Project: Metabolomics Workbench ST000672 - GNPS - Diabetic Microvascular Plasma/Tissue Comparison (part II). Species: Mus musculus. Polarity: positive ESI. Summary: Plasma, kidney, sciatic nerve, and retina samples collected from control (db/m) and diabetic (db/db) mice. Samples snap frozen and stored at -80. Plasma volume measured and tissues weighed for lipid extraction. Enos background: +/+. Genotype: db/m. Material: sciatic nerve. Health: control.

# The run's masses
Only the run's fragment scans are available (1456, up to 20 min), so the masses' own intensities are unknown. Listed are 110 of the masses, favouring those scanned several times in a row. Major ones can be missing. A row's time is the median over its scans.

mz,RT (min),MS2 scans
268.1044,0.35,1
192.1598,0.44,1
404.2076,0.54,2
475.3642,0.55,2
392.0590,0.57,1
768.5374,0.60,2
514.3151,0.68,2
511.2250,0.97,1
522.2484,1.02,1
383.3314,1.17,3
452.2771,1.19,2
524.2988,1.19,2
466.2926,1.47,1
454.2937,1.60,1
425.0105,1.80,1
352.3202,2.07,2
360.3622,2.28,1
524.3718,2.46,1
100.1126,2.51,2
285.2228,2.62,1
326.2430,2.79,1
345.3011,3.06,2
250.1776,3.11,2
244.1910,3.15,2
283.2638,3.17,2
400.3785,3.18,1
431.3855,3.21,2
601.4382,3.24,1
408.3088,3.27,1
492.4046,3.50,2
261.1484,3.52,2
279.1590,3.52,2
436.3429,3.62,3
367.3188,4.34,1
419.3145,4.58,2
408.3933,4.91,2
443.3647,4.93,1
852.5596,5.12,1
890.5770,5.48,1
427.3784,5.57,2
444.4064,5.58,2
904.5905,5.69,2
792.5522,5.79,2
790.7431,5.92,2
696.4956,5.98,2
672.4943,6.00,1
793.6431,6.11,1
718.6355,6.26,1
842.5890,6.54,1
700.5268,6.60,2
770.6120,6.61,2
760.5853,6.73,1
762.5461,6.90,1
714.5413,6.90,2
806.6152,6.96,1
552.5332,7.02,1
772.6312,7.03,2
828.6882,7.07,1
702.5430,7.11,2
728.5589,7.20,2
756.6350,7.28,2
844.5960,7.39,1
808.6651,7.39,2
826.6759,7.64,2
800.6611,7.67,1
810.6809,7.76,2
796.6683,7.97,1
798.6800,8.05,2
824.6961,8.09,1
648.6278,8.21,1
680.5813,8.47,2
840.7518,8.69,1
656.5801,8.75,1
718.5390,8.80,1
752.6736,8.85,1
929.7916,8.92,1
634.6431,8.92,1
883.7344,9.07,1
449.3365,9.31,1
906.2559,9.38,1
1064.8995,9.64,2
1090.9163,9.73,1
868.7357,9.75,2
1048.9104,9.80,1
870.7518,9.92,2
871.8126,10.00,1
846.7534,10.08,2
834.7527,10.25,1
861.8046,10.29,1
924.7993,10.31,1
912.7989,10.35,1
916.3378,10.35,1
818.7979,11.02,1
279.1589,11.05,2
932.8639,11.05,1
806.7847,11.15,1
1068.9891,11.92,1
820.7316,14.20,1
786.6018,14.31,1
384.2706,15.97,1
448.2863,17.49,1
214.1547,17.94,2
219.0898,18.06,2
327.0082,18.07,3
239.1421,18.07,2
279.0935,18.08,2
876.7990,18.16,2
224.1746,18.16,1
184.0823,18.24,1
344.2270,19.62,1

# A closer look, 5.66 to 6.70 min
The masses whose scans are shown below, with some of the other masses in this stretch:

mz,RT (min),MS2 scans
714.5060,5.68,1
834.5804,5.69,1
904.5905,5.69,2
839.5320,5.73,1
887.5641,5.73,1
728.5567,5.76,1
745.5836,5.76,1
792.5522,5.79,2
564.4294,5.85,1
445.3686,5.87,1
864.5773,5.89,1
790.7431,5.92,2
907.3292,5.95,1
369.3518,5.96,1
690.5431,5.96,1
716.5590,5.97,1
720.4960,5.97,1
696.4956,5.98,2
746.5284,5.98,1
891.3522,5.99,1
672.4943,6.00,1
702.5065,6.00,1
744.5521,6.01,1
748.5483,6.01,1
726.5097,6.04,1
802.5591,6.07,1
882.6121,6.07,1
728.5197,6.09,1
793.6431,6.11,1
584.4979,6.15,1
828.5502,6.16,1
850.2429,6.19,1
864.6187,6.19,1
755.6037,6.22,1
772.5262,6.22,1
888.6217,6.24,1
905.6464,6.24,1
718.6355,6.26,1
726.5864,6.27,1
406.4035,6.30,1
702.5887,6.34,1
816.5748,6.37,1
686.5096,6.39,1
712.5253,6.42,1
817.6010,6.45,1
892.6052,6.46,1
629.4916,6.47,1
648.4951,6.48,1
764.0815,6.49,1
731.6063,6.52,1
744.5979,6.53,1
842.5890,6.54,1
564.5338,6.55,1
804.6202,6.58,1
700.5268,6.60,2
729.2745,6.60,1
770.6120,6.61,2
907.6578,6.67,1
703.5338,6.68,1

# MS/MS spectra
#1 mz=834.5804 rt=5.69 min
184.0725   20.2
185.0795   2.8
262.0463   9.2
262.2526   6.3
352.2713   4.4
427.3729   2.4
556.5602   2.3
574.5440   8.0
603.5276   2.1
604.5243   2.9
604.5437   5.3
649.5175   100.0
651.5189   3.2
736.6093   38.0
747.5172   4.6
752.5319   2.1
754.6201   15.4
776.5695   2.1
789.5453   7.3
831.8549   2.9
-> Probably SHexCer 38:2;O2, C44H83NO11S, as [M+H]+.
Annotated peaks: 754.6201 C44H84NO8+ loss of SO3; 736.6093 C44H82NO7+ loss of H2O4S; 649.5175 C43H69O4+; 574.5440 C34H72NO5+; 352.2713 C17H38NO6+; 262.2526 C18H32N+

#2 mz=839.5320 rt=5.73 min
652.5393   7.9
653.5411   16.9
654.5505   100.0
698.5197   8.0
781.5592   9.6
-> Best ion formula, uncertain: C44H80NaO11S+. This ion alone may not settle the call.

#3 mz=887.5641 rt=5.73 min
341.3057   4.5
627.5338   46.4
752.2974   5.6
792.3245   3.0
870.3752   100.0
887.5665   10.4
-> Composition C47H84O13P+; not identified further. Some main peaks are unassigned, so the spectrum may be mixed.

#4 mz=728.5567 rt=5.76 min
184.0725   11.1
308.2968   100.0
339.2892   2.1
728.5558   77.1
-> Ion C41H79NO7P+, likely [M+H]+ of C41H78NO7P; structure open.
Annotated peaks: 728.5558 precursor; 308.2968 C20H38NO+; 184.0725 C5H15NO4P+
Candidates for C41H78NO7P [M+H]+, with the chance of each: CCCCCC=CCC=CCCCCCCCCOCC(O)COP(=O)(O)OCCNC(=O)CCCCCCCCCC=CCCCCCC, p=0.10; something else, p=0.90

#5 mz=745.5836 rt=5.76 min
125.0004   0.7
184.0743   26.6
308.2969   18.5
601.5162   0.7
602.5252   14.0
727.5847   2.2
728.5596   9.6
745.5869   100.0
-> Elutes with scan 4, and together they fit one molecule, C41H78NO7P, as [M+H]+ there and [M+NH4]+ here. The ion is then C41H82N2O7P+.
Annotated peaks: 745.5869 precursor; 728.5596 C41H79NO7P+ loss of NH3; 308.2969 C20H38NO+; 184.0743 C5H15NO4P+

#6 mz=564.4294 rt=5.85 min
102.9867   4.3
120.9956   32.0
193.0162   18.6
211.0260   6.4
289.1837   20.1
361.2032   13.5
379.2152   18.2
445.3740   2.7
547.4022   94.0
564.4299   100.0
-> Tentatively Propanoic acid, 3,3'-sulfonylbis-, didodecyl ester, CCCCCCCCCCCCOC(=O)CCS(=O)(=O)CCC(=O)OCCCCCCCCCCCC or a related isomer (C30H58O6S, [M+NH4]+).
Annotated peaks: 564.4299 precursor; 547.4022 C30H59O6S+ loss of NH3; 379.2152 C18H35O6S+; 289.1837 C15H29O3S+; 211.0260 C6H11O6S+; 193.0162 C6H9O5S+; 120.9956 C3H5O3S+

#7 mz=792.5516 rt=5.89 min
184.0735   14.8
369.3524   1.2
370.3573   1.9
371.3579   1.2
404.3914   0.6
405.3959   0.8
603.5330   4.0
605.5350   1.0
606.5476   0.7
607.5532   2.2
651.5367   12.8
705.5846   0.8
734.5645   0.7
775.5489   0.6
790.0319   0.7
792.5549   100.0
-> Best ion formula, uncertain: C45H79NO8P+. This scan alone may not settle the call.
Annotated peaks: 792.5549 precursor; 651.5367 C43H71O4+; 606.5476 C38H72NO4+; 603.5330 C39H71O4+; 404.3914 C27H50NO+; 369.3524 C27H45+; 184.0735 C5H15NO4P+

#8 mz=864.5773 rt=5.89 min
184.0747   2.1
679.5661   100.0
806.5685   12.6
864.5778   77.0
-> Best ion formula, uncertain: C48H83NO10P+.

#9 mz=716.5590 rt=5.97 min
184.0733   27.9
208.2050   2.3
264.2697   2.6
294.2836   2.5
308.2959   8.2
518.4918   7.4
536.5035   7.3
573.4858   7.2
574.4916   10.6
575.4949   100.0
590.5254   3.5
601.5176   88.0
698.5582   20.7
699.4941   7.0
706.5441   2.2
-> Ion C40H79NO7P+, likely [M+H]+ of C40H78NO7P; structure open. Class: Glycerophospholipids.
Annotated peaks: 601.5176 C39H69O4+; 573.4858 C37H65O4+; 536.5035 C34H66NO3+; 518.4918 C34H64NO2+; 308.2959 C20H38NO+; 184.0733 C5H15NO4P+

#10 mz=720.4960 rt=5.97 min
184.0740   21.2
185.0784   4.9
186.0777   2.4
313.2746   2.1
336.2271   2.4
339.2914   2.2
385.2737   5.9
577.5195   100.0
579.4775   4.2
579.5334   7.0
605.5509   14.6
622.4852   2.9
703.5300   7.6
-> Composition C41H71NO7P+; not identified further. This scan alone may not settle the call.
Annotated peaks: 579.4775 C39H63O3+; 577.5195 C37H69O4+; 184.0740 C5H15NO4P+

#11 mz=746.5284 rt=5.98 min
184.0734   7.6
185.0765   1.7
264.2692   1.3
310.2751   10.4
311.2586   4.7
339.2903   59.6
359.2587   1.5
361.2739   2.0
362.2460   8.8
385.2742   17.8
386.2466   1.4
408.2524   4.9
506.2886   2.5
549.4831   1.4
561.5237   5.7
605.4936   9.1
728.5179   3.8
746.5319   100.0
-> A weak lead: PS O-34:2, C40H76NO9P, [M+H]+.
Annotated peaks: 746.5319 precursor; 605.4936 C34H70O6P+; 561.5237 C37H69O3+; 506.2886 C24H45NO8P+; 339.2903 C21H39O3+; 311.2586 C19H35O3+; 310.2751 C19H36NO2+; 184.0734 C5H15NO4P+

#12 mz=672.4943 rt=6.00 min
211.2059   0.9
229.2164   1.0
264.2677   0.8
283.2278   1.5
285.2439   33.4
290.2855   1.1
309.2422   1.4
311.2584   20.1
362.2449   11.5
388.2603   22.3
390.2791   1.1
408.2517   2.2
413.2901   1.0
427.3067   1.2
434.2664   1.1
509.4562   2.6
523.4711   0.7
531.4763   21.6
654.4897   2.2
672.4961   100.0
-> A weak lead: PE O-32:3, C37H70NO7P, [M+H]+.
Annotated peaks: 672.4961 precursor; 654.4897 C37H69NO6P+ loss of H2O; 531.4763 C35H63O3+; 509.4562 C32H61O4+; 408.2517 C19H39NO6P+; 388.2603 C20H39NO4P+; 362.2449 C18H37NO4P+; 311.2584 C19H35O3+; 309.2422 C19H33O3+; 285.2439 C17H33O3+; 283.2278 C17H31O3+

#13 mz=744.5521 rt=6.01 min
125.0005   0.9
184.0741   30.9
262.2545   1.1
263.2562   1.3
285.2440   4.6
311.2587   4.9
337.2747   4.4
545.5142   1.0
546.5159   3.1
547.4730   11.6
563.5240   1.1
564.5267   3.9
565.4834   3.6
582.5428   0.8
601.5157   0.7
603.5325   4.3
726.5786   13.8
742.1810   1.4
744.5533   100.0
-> Best ion formula, uncertain: C41H79NO8P+.
Annotated peaks: 744.5533 precursor; 603.5325 C39H71O4+; 565.4834 C35H65O5+; 547.4730 C35H63O4+; 337.2747 C21H37O3+; 311.2587 C19H35O3+; 285.2440 C17H33O3+; 184.0741 C5H15NO4P+

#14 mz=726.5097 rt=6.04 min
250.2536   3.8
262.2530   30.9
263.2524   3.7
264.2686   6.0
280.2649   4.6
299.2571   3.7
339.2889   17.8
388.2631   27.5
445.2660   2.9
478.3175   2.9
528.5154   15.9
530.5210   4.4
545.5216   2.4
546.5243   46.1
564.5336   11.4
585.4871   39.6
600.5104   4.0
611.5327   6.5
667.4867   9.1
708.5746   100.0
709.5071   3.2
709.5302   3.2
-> Fragments are those of a phosphatidylethanolamine. Mass fits PE 35:4, C40H72NO8P, as [M+H]+.
Annotated peaks: 585.4871 C38H65O4+; 564.5336 C36H70NO3+; 546.5243 C36H68NO2+; 528.5154 C36H66NO+; 339.2889 C21H39O3+; 280.2649 C18H34NO+; 264.2686 C18H34N+; 262.2530 C18H32N+

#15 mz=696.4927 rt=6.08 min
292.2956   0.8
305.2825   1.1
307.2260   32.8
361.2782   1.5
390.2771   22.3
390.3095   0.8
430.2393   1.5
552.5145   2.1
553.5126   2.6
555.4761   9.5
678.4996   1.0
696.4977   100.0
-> A weak lead: PE O-34:5, C39H70NO7P, [M+H]+.
Annotated peaks: 696.4977 precursor; 555.4761 C37H63O3+; 552.5145 C38H66NO+; 430.2393 C21H37NO6P+; 390.2771 C20H41NO4P+; 307.2260 C19H31O3+

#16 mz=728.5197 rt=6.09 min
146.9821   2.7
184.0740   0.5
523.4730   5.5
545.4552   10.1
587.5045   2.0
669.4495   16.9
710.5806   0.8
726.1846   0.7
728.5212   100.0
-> Ion C38H76NNaO8P+, likely [M+Na]+ of C38H76NO8P; structure open.
Annotated peaks: 728.5212 precursor; 669.4495 C35H67NaO8P+ loss of C3H9N; 587.5045 C36H68NaO4+; 146.9821 C2H5NaO4P+

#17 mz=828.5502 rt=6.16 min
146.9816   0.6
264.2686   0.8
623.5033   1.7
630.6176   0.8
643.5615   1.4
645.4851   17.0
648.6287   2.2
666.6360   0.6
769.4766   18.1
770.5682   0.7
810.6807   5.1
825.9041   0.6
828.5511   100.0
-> Ion C46H80NNaO8P+, likely [M+Na]+ of C46H80NO8P; structure open. Class: Glycerophospholipids.
Annotated peaks: 828.5511 precursor; 769.4766 C43H71NaO8P+ loss of C3H9N

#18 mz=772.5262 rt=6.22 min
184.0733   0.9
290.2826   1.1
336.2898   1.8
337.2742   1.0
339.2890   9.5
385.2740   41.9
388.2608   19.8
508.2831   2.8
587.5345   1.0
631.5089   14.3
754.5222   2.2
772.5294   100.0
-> Probably PE O-40:9, C45H74NO7P, as [M+H]+.
Annotated peaks: 772.5294 precursor; 754.5222 C45H73NO6P+ loss of H2O; 631.5089 C43H67O3+; 508.2831 C27H43NO6P+; 388.2608 C20H39NO4P+; 339.2890 C21H39O3+; 336.2898 C21H38NO2+

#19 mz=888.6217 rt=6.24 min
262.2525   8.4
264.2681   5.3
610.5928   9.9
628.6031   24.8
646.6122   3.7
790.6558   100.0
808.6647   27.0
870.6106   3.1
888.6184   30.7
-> A weak lead: SHexCer 42:3;O2, C48H89NO11S, [M+H]+.
Annotated peaks: 888.6184 precursor; 808.6647 C48H90NO8+ loss of SO3; 790.6558 C48H88NO7+ loss of H2O4S; 264.2681 C18H34N+; 262.2525 C18H32N+

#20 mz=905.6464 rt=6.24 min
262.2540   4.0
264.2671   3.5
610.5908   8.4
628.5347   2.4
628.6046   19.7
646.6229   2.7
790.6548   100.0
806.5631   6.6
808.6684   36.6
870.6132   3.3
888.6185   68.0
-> Appears at about the same time as scan 19, and the two masses fit one molecule, C48H89NO11S, as [M+H]+ there and [M+NH4]+ here. A weak lead: SHexCer 42:3;O2, C48H89NO11S, [M+NH4]+.
Annotated peaks: 888.6185 C48H90NO11S+ loss of NH3; 808.6684 C48H90NO8+ loss of H3NO3S; 806.5631 C46H80NO8S+; 262.2540 C18H32N+

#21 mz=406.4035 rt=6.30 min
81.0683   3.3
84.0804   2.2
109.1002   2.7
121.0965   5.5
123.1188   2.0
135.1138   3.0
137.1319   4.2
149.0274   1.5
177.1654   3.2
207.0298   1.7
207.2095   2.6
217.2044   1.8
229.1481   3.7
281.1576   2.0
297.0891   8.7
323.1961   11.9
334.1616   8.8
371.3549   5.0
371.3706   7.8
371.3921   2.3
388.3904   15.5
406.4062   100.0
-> Best ion formula, uncertain: C27H52NO+.

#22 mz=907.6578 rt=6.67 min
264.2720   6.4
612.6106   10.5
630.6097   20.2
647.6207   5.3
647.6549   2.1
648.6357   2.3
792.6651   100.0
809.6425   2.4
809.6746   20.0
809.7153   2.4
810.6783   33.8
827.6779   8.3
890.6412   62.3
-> Ion C48H95N2O11S+, likely [M+NH4]+ of C48H91NO11S; structure open. Class: Sphingolipids. This scan alone may not settle the call.
Annotated peaks: 890.6412 C48H92NO11S+ loss of NH3; 827.6779 C47H91N2O9+ loss of CH4O2S; 810.6783 C48H92NO8+ loss of H3NO3S; 809.6746 C45H93O11+ loss of C3H2N2S

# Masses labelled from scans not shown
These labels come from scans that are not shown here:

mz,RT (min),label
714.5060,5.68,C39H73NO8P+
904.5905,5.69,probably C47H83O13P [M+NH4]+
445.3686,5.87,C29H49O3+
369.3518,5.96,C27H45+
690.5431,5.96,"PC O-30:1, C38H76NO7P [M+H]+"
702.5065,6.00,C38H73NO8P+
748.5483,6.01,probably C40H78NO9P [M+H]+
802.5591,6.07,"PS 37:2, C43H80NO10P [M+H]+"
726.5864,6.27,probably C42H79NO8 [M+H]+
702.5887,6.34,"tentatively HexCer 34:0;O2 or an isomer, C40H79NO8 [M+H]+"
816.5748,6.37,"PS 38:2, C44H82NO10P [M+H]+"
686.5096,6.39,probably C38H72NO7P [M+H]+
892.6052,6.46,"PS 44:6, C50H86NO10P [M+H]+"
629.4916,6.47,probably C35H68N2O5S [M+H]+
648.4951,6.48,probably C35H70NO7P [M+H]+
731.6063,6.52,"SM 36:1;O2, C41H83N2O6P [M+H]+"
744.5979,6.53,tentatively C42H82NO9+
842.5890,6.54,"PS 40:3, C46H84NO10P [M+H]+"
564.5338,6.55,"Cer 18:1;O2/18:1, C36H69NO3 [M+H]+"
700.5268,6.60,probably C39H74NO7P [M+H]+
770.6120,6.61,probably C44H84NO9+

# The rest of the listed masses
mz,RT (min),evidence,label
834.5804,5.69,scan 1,"likely SHexCer 38:2;O2, C44H83NO11S [M+H]+"
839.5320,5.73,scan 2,tentatively C44H80NaO11S+
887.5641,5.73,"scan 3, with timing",probably [M+H]+ of the molecule that gives 904.5905 (C47H83O13P)
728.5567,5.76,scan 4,probably C41H78NO7P [M+H]+
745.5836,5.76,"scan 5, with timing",probably [M+NH4]+ of the molecule that gives 728.5567 (C41H78NO7P)
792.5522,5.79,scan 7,tentatively C45H79NO8P+
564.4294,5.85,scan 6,"tentatively Propanoic acid, 3,3'-sulfonylbis-, didodecyl ester or an isomer, C30H58O6S [M+NH4]+, usually a lab contaminant"
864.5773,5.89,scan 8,tentatively C48H83NO10P+
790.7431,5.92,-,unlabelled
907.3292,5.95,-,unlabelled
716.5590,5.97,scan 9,probably C40H78NO7P [M+H]+
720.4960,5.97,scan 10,probably C41H71NO7P+
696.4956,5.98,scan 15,"tentatively PE O-34:5, C39H70NO7P [M+H]+"
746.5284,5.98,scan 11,"tentatively PS O-34:2, C40H76NO9P [M+H]+"
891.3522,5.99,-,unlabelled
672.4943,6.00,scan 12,"tentatively PE O-32:3, C37H70NO7P [M+H]+"
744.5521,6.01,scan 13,tentatively C41H79NO8P+
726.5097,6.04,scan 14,"PE 35:4, C40H72NO8P [M+H]+"
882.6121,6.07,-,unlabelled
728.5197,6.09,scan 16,probably C38H76NO8P [M+Na]+
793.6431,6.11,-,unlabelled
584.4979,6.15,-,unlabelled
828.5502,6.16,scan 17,probably C46H80NO8P [M+Na]+
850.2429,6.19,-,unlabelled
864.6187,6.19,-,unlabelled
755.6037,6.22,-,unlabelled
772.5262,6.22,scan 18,"likely PE O-40:9, C45H74NO7P [M+H]+"
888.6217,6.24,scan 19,"tentatively SHexCer 42:3;O2, C48H89NO11S [M+H]+"
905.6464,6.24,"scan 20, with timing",probably [M+NH4]+ of the molecule that gives 888.6217 (tentatively SHexCer 42:3;O2)
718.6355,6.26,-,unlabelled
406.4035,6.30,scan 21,tentatively C27H52NO+
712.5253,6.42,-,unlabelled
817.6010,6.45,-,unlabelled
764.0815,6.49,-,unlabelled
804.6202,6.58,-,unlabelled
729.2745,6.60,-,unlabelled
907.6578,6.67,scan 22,probably C48H91NO11S [M+NH4]+
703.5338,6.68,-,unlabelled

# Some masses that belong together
- At 5.69 min, 2 masses probably come from one molecule, C47H83O13P: 904.5905 [M+NH4]+ and 887.5641 [M+H]+.
- At 5.76 min, 2 masses probably come from one molecule, C41H78NO7P: 728.5567 [M+H]+ and 745.5836 [M+NH4]+.
- At 6.24 min, 2 masses probably come from one molecule, tentatively SHexCer 42:3;O2 (C48H89NO11S): 888.6217 [M+H]+ and 905.6464 [M+NH4]+.